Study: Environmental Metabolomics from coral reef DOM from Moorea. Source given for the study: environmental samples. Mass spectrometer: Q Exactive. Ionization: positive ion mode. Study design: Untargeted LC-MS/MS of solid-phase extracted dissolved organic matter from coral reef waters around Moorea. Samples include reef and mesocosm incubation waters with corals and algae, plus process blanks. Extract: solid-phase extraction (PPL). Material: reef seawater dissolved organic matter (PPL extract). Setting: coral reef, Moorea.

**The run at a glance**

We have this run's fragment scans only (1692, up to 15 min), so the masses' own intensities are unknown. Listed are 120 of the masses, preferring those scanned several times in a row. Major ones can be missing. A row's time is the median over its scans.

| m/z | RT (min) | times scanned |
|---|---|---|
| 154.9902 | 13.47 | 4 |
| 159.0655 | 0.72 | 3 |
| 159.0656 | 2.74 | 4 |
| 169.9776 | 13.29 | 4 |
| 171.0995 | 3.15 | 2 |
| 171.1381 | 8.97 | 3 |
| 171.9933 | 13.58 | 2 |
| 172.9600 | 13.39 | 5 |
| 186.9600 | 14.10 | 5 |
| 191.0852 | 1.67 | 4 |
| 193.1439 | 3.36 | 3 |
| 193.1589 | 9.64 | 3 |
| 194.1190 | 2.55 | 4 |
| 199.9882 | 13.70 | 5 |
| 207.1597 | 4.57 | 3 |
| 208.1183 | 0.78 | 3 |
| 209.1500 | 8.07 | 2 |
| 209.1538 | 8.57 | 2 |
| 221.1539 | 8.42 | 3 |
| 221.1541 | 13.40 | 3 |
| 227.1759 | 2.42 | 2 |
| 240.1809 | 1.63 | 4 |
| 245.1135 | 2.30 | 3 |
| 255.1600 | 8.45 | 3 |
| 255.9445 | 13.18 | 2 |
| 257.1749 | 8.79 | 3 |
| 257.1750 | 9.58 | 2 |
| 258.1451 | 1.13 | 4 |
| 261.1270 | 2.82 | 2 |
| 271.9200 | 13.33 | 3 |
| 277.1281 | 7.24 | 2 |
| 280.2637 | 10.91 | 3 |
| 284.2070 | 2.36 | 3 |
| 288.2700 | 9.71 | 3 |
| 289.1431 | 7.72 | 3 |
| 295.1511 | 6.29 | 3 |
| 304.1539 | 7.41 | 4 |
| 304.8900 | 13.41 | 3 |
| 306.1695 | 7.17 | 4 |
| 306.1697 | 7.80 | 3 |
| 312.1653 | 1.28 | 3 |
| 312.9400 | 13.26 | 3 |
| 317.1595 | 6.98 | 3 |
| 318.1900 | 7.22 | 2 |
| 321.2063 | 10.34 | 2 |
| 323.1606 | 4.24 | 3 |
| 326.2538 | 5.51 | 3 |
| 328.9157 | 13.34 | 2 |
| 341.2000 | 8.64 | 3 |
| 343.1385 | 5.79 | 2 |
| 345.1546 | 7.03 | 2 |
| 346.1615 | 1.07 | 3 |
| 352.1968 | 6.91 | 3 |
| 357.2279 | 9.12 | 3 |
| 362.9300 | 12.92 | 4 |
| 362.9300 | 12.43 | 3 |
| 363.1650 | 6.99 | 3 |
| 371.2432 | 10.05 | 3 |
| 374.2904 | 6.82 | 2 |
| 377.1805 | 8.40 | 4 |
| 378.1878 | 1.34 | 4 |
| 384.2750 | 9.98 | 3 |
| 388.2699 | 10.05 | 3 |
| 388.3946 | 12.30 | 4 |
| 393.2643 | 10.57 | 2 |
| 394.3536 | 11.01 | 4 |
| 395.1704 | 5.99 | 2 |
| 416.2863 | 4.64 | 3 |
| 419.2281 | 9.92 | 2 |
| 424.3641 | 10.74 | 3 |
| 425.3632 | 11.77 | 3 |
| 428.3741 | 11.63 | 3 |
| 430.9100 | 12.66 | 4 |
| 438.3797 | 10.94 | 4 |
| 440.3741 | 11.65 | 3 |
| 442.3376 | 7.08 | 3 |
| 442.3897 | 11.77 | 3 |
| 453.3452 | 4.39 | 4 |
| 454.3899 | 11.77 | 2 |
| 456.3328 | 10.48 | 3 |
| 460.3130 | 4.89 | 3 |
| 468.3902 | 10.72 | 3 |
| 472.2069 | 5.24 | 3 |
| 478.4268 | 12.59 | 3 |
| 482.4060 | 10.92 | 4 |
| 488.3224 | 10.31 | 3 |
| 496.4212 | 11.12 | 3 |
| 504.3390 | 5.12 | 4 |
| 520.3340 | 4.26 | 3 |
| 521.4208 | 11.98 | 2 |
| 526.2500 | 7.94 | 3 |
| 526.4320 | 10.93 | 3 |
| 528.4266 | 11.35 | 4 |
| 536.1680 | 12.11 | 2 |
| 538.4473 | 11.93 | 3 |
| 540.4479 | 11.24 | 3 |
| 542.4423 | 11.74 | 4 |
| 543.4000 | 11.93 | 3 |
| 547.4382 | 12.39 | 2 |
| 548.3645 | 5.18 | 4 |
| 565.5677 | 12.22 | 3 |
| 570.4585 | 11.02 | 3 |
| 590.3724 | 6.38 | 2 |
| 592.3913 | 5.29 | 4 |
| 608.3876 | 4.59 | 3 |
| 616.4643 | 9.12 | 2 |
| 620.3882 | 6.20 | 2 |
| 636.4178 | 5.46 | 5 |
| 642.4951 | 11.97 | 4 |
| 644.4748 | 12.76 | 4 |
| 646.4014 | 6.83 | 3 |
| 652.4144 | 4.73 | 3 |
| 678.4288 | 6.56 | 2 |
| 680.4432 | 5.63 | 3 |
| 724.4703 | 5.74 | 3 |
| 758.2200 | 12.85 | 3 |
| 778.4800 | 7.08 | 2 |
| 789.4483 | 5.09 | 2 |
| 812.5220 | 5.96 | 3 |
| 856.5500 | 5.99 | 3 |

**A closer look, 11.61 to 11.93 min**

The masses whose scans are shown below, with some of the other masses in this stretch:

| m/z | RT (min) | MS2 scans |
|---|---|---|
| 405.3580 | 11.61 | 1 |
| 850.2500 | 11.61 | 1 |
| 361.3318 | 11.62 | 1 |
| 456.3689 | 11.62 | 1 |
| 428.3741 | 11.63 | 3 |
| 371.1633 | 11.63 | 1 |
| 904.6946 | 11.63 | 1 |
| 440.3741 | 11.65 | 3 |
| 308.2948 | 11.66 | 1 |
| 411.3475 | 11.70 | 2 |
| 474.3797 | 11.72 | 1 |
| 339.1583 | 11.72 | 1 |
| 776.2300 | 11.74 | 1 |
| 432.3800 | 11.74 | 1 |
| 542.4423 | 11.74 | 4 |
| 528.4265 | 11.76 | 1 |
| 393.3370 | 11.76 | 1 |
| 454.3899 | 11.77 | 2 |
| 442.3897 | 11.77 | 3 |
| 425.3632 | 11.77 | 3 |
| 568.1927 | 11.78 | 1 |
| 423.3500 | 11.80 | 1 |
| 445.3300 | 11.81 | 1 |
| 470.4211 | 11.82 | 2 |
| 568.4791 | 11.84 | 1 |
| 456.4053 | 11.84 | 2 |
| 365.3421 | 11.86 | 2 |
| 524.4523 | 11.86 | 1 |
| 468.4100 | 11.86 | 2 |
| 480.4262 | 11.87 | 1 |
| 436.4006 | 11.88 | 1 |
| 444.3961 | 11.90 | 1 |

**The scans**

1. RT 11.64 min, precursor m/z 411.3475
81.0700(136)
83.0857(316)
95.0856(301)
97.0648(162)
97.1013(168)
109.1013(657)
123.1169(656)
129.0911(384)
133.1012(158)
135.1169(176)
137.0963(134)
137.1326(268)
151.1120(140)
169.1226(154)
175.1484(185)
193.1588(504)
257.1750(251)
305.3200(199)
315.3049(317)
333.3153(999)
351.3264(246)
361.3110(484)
Likely formula C25H46O4 ([M+H]+, ion C25H47O4+).
Fragment ions:
- 81.0700 C6H9+
- 83.0857 C6H11+
- 95.0856 C7H11+
- 97.0648 C6H9O+
- 97.1013 C7H13+
- 109.1013 C8H13+
- 123.1169 C9H15+
- 129.0911 C7H13O2+
- 133.1012 C10H13+
- 135.1169 C10H15+
- 137.0963 C9H13O+
- 137.1326 C10H17+
- 151.1120 C10H15O+
- 169.1226 C10H17O2+
- 175.1484 C13H19+
- 193.1588 C13H21O+
- 257.1750 C14H25O4+
- 305.3200 C22H41+
- 315.3049 C23H39+
- 333.3153 C23H41O+ loss of C2H6O3
- 351.3264 C23H43O2+ loss of C2H4O2
- 361.3110 C24H41O2+

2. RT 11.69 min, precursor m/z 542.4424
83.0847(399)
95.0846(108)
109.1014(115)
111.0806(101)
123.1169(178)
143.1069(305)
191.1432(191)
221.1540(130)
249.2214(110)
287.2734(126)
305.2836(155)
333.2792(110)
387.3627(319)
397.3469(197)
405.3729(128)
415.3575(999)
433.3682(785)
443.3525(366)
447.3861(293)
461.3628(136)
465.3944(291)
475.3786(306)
Likely formula C31H56O6 ([M+NH4]+, ion C31H60NO6+). Class: Fatty Acyls.
Fragment ions:
- 83.0847 C6H11+
- 109.1014 C8H13+
- 111.0806 C7H11O+
- 123.1169 C9H15+
- 143.1069 C8H15O2+
- 191.1432 C13H19O+
- 221.1540 C14H21O2+
- 249.2214 C17H29O+
- 287.2734 C21H35+
- 305.2836 C21H37O+
- 397.3469 C28H45O+
- 405.3729 C27H49O2+
- 415.3575 C28H47O2+
- 433.3682 C28H49O3+
- 443.3525 C29H47O3+
- 447.3861 C29H51O3+
- 461.3628 C29H49O4+
- 465.3944 C29H53O4+ loss of C2H7NO2
- 475.3786 C30H51O4+

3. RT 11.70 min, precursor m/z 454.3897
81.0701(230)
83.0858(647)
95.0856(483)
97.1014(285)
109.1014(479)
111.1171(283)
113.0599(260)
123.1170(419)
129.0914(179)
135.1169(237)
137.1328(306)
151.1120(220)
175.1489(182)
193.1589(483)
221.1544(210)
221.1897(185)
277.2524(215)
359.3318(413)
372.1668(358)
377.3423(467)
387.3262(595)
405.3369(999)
Likely formula C27H48O4 ([M+NH4]+, ion C27H52NO4+).
Fragment ions:
- 81.0701 C6H9+
- 83.0858 C6H11+
- 95.0856 C7H11+
- 97.1014 C7H13+
- 109.1014 C8H13+
- 111.1171 C8H15+
- 113.0599 C6H9O2+
- 123.1170 C9H15+
- 129.0914 C7H13O2+
- 135.1169 C10H15+
- 137.1328 C10H17+
- 151.1120 C10H15O+
- 175.1489 C13H19+
- 193.1589 C13H21O+
- 221.1544 C14H21O2+
- 221.1897 C15H25O+
- 277.2524 C19H33O+
- 359.3318 C25H43O+
- 377.3423 C25H45O2+ loss of C2H7NO2
- 387.3262 C26H43O2+
- 405.3369 C26H45O3+

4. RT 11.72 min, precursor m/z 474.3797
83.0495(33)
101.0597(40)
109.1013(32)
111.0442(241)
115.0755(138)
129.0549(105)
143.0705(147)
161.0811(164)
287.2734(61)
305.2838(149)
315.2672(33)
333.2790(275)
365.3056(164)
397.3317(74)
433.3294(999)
Ion formula probably C26H52NO6+. This scan alone may not settle the call. Some main peaks are unassigned, so the spectrum may be mixed.

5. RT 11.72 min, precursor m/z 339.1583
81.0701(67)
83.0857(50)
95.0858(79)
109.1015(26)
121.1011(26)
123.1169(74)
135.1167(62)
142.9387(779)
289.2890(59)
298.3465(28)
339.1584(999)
Fragments with one fitting formula: 135.1167 C10H15+, 123.1169 C9H15+, 95.0858 C7H11+, 83.0857 C6H11+, 81.0701 C6H9+. No formula scored well. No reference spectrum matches.

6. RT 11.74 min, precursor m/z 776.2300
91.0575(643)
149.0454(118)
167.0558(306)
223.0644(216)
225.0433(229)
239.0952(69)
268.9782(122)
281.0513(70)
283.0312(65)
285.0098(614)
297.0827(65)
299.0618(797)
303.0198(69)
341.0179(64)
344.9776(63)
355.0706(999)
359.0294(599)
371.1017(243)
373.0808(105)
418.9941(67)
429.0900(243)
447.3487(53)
Likely siloxane background ion.

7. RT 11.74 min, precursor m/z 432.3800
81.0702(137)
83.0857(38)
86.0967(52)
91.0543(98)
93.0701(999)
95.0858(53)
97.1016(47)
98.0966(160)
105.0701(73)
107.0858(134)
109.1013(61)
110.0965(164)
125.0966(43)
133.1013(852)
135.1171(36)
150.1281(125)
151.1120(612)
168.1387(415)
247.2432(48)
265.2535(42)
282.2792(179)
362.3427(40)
Fragments with one fitting formula: 150.1281 C10H16N+, 133.1013 C10H13+, 110.0965 C7H12N+, 109.1013 C8H13+, 107.0858 C8H11+, 105.0701 C8H9+, 98.0966 C6H12N+, 95.0858 C7H11+, 93.0701 C7H9+, 91.0543 C7H7+, 86.0967 C5H12N+, 81.0702 C6H9+. Candidate ion formulas, none certain: C23H50N3O4+, score 0.34. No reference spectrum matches.

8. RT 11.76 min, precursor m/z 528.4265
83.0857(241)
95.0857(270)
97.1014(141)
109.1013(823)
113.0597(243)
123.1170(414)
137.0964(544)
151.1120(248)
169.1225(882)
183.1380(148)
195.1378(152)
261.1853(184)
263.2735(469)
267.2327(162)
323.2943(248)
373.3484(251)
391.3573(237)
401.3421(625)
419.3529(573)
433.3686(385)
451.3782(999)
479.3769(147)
Likely formula C30H54O6 ([M+NH4]+, ion C30H58NO6+).
Fragment ions:
- 83.0857 C6H11+
- 95.0857 C7H11+
- 97.1014 C7H13+
- 109.1013 C8H13+
- 113.0597 C6H9O2+
- 123.1170 C9H15+
- 137.0964 C9H13O+
- 151.1120 C10H15O+
- 169.1225 C10H17O2+
- 183.1380 C11H19O2+
- 195.1378 C12H19O2+
- 261.1853 C17H25O2+
- 263.2735 C19H35+
- 267.2327 C17H31O2+
- 323.2943 C21H39O2+
- 391.3573 C26H47O2+
- 401.3421 C27H45O2+
- 419.3529 C27H47O3+
- 433.3686 C28H49O3+
- 451.3782 C28H51O4+ loss of C2H7NO2
- 479.3769 C29H51O5+

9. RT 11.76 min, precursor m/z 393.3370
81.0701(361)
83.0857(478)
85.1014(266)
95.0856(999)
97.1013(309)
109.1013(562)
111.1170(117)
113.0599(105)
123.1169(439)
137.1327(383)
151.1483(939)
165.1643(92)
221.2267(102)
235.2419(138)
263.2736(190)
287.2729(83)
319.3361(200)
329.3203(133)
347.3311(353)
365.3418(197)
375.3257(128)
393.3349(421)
Elutes with scan 1, and together they fit one molecule, C25H46O4, as [M+H]+ there and [M+H-H2O]+ here. That would make the ion C25H45O3+.
Fragment ions:
- 81.0701 C6H9+
- 83.0857 C6H11+
- 85.1014 C6H13+
- 95.0856 C7H11+
- 97.1013 C7H13+
- 109.1013 C8H13+
- 111.1170 C8H15+
- 113.0599 C6H9O2+
- 123.1169 C9H15+
- 137.1327 C10H17+
- 151.1483 C11H19+
- 165.1643 C12H21+
- 221.2267 C16H29+
- 235.2419 C17H31+
- 263.2736 C19H35+
- 287.2729 C21H35+
- 319.3361 C23H43+ loss of C2H2O3
- 329.3203 C24H41+ loss of CH2O2 + H2O
- 347.3311 C24H43O+ loss of CH2O2
- 365.3418 C24H45O2+ loss of CO
- 375.3257 C25H43O2+ loss of H2O
- 393.3349 C25H45O3+ precursor

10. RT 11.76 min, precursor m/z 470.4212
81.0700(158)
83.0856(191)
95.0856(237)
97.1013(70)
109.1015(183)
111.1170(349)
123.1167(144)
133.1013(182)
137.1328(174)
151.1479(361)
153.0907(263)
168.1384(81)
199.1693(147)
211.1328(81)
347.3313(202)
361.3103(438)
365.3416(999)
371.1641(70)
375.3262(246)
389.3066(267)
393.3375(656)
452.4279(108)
The ion is C28H56NO4+.
Fragment ions:
- 81.0700 C6H9+
- 83.0856 C6H11+
- 95.0856 C7H11+
- 97.1013 C7H13+
- 109.1015 C8H13+
- 111.1170 C8H15+
- 123.1167 C9H15+
- 133.1013 C10H13+
- 137.1328 C10H17+
- 151.1479 C11H19+
- 153.0907 C9H13O2+
- 168.1384 C10H18NO+
- 199.1693 C12H23O2+
- 211.1328 C12H19O3+
- 365.3416 C24H45O2+
- 375.3262 C25H43O2+
- 393.3375 C25H45O3+

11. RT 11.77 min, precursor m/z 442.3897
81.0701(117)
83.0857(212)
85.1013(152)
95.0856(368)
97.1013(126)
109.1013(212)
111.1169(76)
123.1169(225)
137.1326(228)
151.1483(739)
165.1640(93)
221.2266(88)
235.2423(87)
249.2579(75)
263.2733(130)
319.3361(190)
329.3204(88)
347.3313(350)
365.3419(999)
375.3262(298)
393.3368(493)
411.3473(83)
The ion is C26H52NO4+.
Fragment ions:
- 81.0701 C6H9+
- 83.0857 C6H11+
- 85.1013 C6H13+
- 95.0856 C7H11+
- 97.1013 C7H13+
- 109.1013 C8H13+
- 111.1169 C8H15+
- 123.1169 C9H15+
- 137.1326 C10H17+
- 151.1483 C11H19+
- 165.1640 C12H21+
- 221.2266 C16H29+
- 235.2423 C17H31+
- 249.2579 C18H33+
- 263.2733 C19H35+
- 319.3361 C23H43+
- 329.3204 C24H41+
- 347.3313 C24H43O+
- 365.3419 C24H45O2+ loss of C2H7NO2
- 375.3262 C25H43O2+
- 393.3368 C25H45O3+
- 411.3473 C25H47O4+ loss of CH5N

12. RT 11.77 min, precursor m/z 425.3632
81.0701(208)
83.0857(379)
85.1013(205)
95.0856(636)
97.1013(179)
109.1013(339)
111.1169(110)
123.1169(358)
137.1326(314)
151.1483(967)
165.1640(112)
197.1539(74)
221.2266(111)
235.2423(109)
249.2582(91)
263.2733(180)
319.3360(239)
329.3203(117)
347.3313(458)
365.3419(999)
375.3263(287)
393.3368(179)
Likely formula C26H48O4 ([M+H]+, ion C26H49O4+).
Fragment ions:
- 81.0701 C6H9+
- 83.0857 C6H11+
- 85.1013 C6H13+
- 95.0856 C7H11+
- 97.1013 C7H13+
- 109.1013 C8H13+
- 111.1169 C8H15+
- 123.1169 C9H15+
- 137.1326 C10H17+
- 151.1483 C11H19+
- 165.1640 C12H21+
- 197.1539 C12H21O2+
- 221.2266 C16H29+
- 235.2423 C17H31+
- 249.2582 C18H33+
- 263.2733 C19H35+
- 319.3360 C23H43+
- 329.3203 C24H41+
- 347.3313 C24H43O+ loss of C2H6O3
- 365.3419 C24H45O2+ loss of C2H4O2
- 375.3263 C25H43O2+
- 393.3368 C25H45O3+ loss of CH4O

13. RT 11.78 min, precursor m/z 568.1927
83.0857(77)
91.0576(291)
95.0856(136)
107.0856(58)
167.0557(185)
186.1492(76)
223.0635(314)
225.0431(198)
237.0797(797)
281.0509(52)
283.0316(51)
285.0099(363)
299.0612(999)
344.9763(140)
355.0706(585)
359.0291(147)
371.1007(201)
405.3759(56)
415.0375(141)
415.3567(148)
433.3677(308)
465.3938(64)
Likely siloxane background ion.

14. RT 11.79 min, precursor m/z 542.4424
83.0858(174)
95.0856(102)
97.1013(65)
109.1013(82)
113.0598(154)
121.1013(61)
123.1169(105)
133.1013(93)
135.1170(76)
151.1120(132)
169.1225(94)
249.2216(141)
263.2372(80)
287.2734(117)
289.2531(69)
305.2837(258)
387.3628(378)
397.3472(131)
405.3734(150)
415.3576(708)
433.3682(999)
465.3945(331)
Likely formula C31H56O6 ([M+NH4]+, ion C31H60NO6+). Class: Fatty Acyls.
Fragment ions:
- 83.0858 C6H11+
- 95.0856 C7H11+
- 97.1013 C7H13+
- 109.1013 C8H13+
- 113.0598 C6H9O2+
- 121.1013 C9H13+
- 123.1169 C9H15+
- 133.1013 C10H13+
- 135.1170 C10H15+
- 151.1120 C10H15O+
- 169.1225 C10H17O2+
- 249.2216 C17H29O+
- 263.2372 C18H31O+
- 287.2734 C21H35+
- 289.2531 C20H33O+
- 305.2837 C21H37O+
- 397.3472 C28H45O+
- 405.3734 C27H49O2+
- 415.3576 C28H47O2+
- 433.3682 C28H49O3+
- 465.3945 C29H53O4+ loss of C2H7NO2

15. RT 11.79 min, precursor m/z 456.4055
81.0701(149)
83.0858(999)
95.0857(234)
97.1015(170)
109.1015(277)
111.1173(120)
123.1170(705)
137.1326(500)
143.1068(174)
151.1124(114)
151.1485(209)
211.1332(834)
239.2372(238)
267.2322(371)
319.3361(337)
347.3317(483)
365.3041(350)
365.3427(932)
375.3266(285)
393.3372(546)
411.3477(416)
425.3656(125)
Likely formula C27H50O4 ([M+NH4]+, ion C27H54NO4+).
Fragment ions:
- 81.0701 C6H9+
- 83.0858 C6H11+
- 95.0857 C7H11+
- 97.1015 C7H13+
- 109.1015 C8H13+
- 111.1173 C8H15+
- 123.1170 C9H15+
- 137.1326 C10H17+
- 143.1068 C8H15O2+
- 151.1124 C10H15O+
- 151.1485 C11H19+
- 211.1332 C12H19O3+
- 239.2372 C16H31O+
- 267.2322 C17H31O2+
- 319.3361 C23H43+
- 347.3317 C24H43O+
- 365.3427 C24H45O2+ loss of C3H9NO2
- 375.3266 C25H43O2+
- 393.3372 C25H45O3+
- 411.3477 C25H47O4+ loss of C2H7N
- 425.3656 C26H49O4+ loss of CH5N

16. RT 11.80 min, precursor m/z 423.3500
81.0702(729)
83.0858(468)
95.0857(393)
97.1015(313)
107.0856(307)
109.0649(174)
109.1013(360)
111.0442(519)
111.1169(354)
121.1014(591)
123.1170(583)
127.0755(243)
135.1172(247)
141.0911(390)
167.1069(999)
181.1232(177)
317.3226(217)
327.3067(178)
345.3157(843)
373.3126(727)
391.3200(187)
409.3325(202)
Likely formula C26H46O4 ([M+H]+, ion C26H47O4+). This scan alone may not settle the call.
Fragment ions:
- 81.0702 C6H9+
- 83.0858 C6H11+
- 95.0857 C7H11+
- 97.1015 C7H13+
- 107.0856 C8H11+
- 109.0649 C7H9O+
- 109.1013 C8H13+
- 111.0442 C6H7O2+
- 111.1169 C8H15+
- 121.1014 C9H13+
- 123.1170 C9H15+
- 127.0755 C7H11O2+
- 135.1172 C10H15+
- 141.0911 C8H13O2+
- 167.1069 C10H15O2+
- 181.1232 C11H17O2+
- 317.3226 C23H41+
- 327.3067 C24H39+
- 345.3157 C24H41O+ loss of C2H6O3
- 373.3126 C25H41O2+
- 391.3200 C25H43O3+ loss of CH4O
- 409.3325 C25H45O4+ loss of CH2

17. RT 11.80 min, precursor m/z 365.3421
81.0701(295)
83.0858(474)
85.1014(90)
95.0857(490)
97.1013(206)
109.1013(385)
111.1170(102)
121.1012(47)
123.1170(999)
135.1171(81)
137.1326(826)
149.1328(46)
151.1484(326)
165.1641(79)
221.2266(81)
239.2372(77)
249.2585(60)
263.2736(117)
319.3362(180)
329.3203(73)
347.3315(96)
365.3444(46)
The ion is C24H45O2+.
Fragment ions:
- 81.0701 C6H9+
- 83.0858 C6H11+
- 85.1014 C6H13+
- 95.0857 C7H11+
- 97.1013 C7H13+
- 109.1013 C8H13+
- 111.1170 C8H15+
- 121.1012 C9H13+
- 123.1170 C9H15+
- 135.1171 C10H15+
- 137.1326 C10H17+
- 149.1328 C11H17+
- 151.1484 C11H19+
- 165.1641 C12H21+
- 221.2266 C16H29+
- 239.2372 C16H31O+
- 249.2585 C18H33+
- 263.2736 C19H35+
- 319.3362 C23H43+ loss of CH2O2
- 329.3203 C24H41+ loss of 2 H2O
- 347.3315 C24H43O+ loss of H2O
- 365.3444 C24H45O2+ precursor

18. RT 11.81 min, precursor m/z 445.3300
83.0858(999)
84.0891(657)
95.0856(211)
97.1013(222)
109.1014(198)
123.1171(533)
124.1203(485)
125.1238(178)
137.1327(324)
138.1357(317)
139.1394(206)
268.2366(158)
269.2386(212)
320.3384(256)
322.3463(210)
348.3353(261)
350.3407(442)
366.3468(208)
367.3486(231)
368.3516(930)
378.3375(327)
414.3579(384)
Elutes with scan 16, and the two masses fit one molecule, C26H46O4, as [M+H]+ there and [M+Na]+ here. Going by this scan only: Fragments with one fitting formula: 137.1327 C10H17+, 123.1171 C9H15+, 109.1014 C8H13+, 97.1013 C7H13+, 95.0856 C7H11+, 83.0858 C6H11+. No formula scored well. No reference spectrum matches.

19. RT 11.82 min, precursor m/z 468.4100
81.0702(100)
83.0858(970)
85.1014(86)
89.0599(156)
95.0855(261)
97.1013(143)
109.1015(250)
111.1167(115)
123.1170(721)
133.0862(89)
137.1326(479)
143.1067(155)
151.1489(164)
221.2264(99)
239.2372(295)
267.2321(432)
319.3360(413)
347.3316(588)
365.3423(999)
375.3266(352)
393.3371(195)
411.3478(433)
Fragments with one fitting formula: 151.1489 C11H19+, 137.1326 C10H17+, 123.1170 C9H15+, 111.1167 C8H15+, 109.1015 C8H13+, 97.1013 C7H13+, 95.0855 C7H11+, 89.0599 C4H9O2+, 85.1014 C6H13+, 83.0858 C6H11+, 81.0702 C6H9+. Commonly read as 89.0599 (polyethylene glycol unit), though other structures fit. No formula scored well. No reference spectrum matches.

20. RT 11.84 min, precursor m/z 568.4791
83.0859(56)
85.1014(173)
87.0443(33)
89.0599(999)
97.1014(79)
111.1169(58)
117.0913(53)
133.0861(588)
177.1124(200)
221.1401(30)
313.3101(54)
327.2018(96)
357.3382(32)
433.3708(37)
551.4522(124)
[M+NH4]+ of C30H62O8; a weak lead is CCCCCCCCCCCCCCCCOCCOCCOCCOCCOCCOCCOCCO or something close to it. Class: Organooxygen compounds.
Fragment ions:
- 83.0859 C6H11+
- 85.1014 C6H13+
- 97.1014 C7H13+
- 111.1169 C8H15+
- 117.0913 C6H13O2+
- 327.2018 C14H31O8+
- 551.4522 C30H63O8+ loss of NH3

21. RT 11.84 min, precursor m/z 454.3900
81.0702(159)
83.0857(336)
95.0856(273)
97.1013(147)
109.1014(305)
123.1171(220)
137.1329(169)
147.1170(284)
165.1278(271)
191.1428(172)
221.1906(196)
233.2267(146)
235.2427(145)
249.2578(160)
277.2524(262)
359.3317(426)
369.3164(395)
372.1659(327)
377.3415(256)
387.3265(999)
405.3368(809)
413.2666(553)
Likely formula C27H48O4 ([M+NH4]+, ion C27H52NO4+).
Fragment ions:
- 81.0702 C6H9+
- 83.0857 C6H11+
- 95.0856 C7H11+
- 97.1013 C7H13+
- 109.1014 C8H13+
- 123.1171 C9H15+
- 137.1329 C10H17+
- 147.1170 C11H15+
- 165.1278 C11H17O+
- 191.1428 C13H19O+
- 221.1906 C15H25O+
- 233.2267 C17H29+
- 235.2427 C17H31+
- 249.2578 C18H33+
- 277.2524 C19H33O+
- 359.3317 C25H43O+
- 369.3164 C26H41O+
- 377.3415 C25H45O2+ loss of C2H7NO2
- 387.3265 C26H43O2+
- 405.3368 C26H45O3+

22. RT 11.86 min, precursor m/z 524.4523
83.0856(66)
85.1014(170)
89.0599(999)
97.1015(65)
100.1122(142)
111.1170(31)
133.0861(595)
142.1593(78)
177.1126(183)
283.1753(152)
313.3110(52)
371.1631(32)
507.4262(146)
[M+NH4]+ of C28H58O7; a weak lead is CCCCCCCCCCCCCCCCOCCOCCOCCOCCOCCOCCO or something close to it. Class: Organooxygen compounds.
Fragment ions:
- 83.0856 C6H11+
- 85.1014 C6H13+
- 97.1015 C7H13+
- 283.1753 C12H27O7+
- 507.4262 C28H59O7+ loss of NH3

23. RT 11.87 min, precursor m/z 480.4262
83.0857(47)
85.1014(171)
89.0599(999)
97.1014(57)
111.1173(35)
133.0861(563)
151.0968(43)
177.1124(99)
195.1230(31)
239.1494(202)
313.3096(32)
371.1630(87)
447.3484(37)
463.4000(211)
[M+NH4]+ of C26H54O6; a weak lead is 2-[2-[2-[2-(2-hexadecoxyethoxy)ethoxy]ethoxy]ethoxy]ethanol, CCCCCCCCCCCCCCCCOCCOCCOCCOCCOCCO or something close to it. Class: Organooxygen compounds.
Fragment ions:
- 83.0857 C6H11+
- 85.1014 C6H13+
- 97.1014 C7H13+
- 151.0968 C6H15O4+
- 239.1494 C10H23O6+
- 463.4000 C26H55O6+ loss of NH3

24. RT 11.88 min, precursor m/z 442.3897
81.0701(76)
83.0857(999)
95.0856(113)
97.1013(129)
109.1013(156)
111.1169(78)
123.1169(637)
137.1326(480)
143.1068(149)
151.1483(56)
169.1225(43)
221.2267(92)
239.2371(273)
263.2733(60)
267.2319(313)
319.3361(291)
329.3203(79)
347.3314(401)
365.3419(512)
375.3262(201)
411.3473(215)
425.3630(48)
Elutes with scan 12, and together they fit one molecule, C26H48O4, as [M+H]+ there and [M+NH4]+ here. The ion is then C26H52NO4+.
Fragment ions:
- 81.0701 C6H9+
- 83.0857 C6H11+
- 95.0856 C7H11+
- 97.1013 C7H13+
- 109.1013 C8H13+
- 111.1169 C8H15+
- 123.1169 C9H15+
- 137.1326 C10H17+
- 143.1068 C8H15O2+
- 151.1483 C11H19+
- 169.1225 C10H17O2+
- 221.2267 C16H29+
- 239.2371 C16H31O+
- 263.2733 C19H35+
- 267.2319 C17H31O2+
- 319.3361 C23H43+
- 329.3203 C24H41+
- 347.3314 C24H43O+
- 365.3419 C24H45O2+ loss of C2H7NO2
- 375.3262 C25H43O2+
- 411.3473 C25H47O4+ loss of CH5N
- 425.3630 C26H49O4+ loss of NH3

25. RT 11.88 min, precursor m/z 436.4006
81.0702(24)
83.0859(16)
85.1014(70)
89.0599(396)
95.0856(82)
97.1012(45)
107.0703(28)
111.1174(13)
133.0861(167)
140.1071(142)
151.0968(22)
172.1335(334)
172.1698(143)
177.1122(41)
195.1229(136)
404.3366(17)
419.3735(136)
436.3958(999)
Mass differences fit NH3 to 419.3735. Fragments with one fitting formula: 107.0703 C4H11O3+, 97.1012 C7H13+, 95.0856 C7H11+, 89.0599 C4H9O2+, 85.1014 C6H13+, 81.0702 C6H9+. Commonly read as 89.0599 (polyethylene glycol unit), though other structures fit. No formula scored well. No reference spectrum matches.

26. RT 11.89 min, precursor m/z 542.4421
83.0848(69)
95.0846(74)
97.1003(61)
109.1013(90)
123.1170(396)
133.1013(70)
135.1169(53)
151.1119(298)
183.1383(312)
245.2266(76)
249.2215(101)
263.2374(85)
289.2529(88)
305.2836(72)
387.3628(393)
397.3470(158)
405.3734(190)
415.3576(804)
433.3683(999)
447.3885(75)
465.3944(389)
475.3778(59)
Likely formula C31H56O6 ([M+NH4]+, ion C31H60NO6+). Class: Fatty Acyls.
Fragment ions:
- 83.0848 C6H11+
- 97.1003 C7H13+
- 109.1013 C8H13+
- 123.1170 C9H15+
- 133.1013 C10H13+
- 135.1169 C10H15+
- 151.1119 C10H15O+
- 183.1383 C11H19O2+
- 245.2266 C18H29+
- 249.2215 C17H29O+
- 263.2374 C18H31O+
- 289.2529 C20H33O+
- 305.2836 C21H37O+
- 397.3470 C28H45O+
- 405.3734 C27H49O2+
- 415.3576 C28H47O2+
- 433.3683 C28H49O3+
- 465.3944 C29H53O4+ loss of C2H7NO2
- 475.3778 C30H51O4+

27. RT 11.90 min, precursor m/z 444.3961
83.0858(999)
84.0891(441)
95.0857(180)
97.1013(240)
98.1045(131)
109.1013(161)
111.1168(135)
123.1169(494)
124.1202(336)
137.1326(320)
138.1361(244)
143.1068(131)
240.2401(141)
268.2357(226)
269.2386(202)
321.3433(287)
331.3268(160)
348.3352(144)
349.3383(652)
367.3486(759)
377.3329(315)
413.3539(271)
Ion formula probably C26H52NO4+. What was isolated is the M+2 isotope of that ion.

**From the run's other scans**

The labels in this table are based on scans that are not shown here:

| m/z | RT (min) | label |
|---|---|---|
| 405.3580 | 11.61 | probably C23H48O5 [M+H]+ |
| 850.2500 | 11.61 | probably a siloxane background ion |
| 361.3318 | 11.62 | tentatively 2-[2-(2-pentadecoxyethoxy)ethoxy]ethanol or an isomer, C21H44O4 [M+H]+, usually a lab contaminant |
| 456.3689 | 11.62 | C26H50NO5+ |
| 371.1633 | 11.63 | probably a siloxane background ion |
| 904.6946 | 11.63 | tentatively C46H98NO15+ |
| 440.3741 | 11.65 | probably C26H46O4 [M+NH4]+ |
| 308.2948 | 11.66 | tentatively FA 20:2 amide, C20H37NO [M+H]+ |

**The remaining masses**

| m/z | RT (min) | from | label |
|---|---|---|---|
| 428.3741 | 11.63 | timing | probably [M+NH4]+ of the molecule that gives 411.3475 (C25H46O4) |
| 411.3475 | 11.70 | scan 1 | probably C25H46O4 [M+H]+ |
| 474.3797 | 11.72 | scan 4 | tentatively C26H52NO6+ (the spectrum may be mixed) |
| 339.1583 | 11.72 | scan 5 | unassigned |
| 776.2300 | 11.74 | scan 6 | probably a siloxane background ion |
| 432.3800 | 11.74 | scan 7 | unassigned |
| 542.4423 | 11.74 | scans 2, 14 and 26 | probably C31H56O6 [M+NH4]+ |
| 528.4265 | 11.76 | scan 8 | probably C30H54O6 [M+NH4]+ |
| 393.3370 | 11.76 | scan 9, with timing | probably [M+H-H2O]+ of the molecule that gives 411.3475 (C25H46O4) |
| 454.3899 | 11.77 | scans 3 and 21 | probably C27H48O4 [M+NH4]+ |
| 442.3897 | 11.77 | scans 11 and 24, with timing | probably [M+NH4]+ of the molecule that gives 425.3632 (C26H48O4) |
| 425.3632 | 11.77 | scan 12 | probably C26H48O4 [M+H]+ |
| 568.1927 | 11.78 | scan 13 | probably a siloxane background ion |
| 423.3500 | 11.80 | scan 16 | probably C26H46O4 [M+H]+ |
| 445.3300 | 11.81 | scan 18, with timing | probably [M+Na]+ of the molecule that gives 423.3500 (C26H46O4) |
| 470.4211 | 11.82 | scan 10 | C28H56NO4+ |
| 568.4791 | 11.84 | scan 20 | tentatively CCCCCCCCCCCCCCCCOCCOCCOCCOCCOCCOCCOCCO or an isomer, C30H62O8 [M+NH4]+, usually a lab contaminant |
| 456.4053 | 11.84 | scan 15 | probably C27H50O4 [M+NH4]+ |
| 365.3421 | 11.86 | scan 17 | C24H45O2+ |
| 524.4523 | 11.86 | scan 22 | tentatively CCCCCCCCCCCCCCCCOCCOCCOCCOCCOCCOCCO or an isomer, C28H58O7 [M+NH4]+, usually a lab contaminant |
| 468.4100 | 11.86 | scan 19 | unassigned |
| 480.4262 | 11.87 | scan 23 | tentatively 2-[2-[2-[2-(2-hexadecoxyethoxy)ethoxy]ethoxy]ethoxy]ethanol or an isomer, C26H54O6 [M+NH4]+, usually a lab contaminant |
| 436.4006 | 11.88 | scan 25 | unassigned |
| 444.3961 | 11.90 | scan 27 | perhaps an isotope peak of C26H52NO4+ |

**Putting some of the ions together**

- At 11.70 min, 3 masses probably come from one molecule, C25H46O4: 411.3475 [M+H]+, 428.3741 [M+NH4]+ and 393.3370 [M+H-H2O]+.
- At 11.77 min, 2 masses probably come from one molecule, C26H48O4: 425.3632 [M+H]+ and 442.3897 [M+NH4]+.
- At 11.80 min, 2 masses probably come from one molecule, C26H46O4: 423.3500 [M+H]+ and 445.3300 [M+Na]+.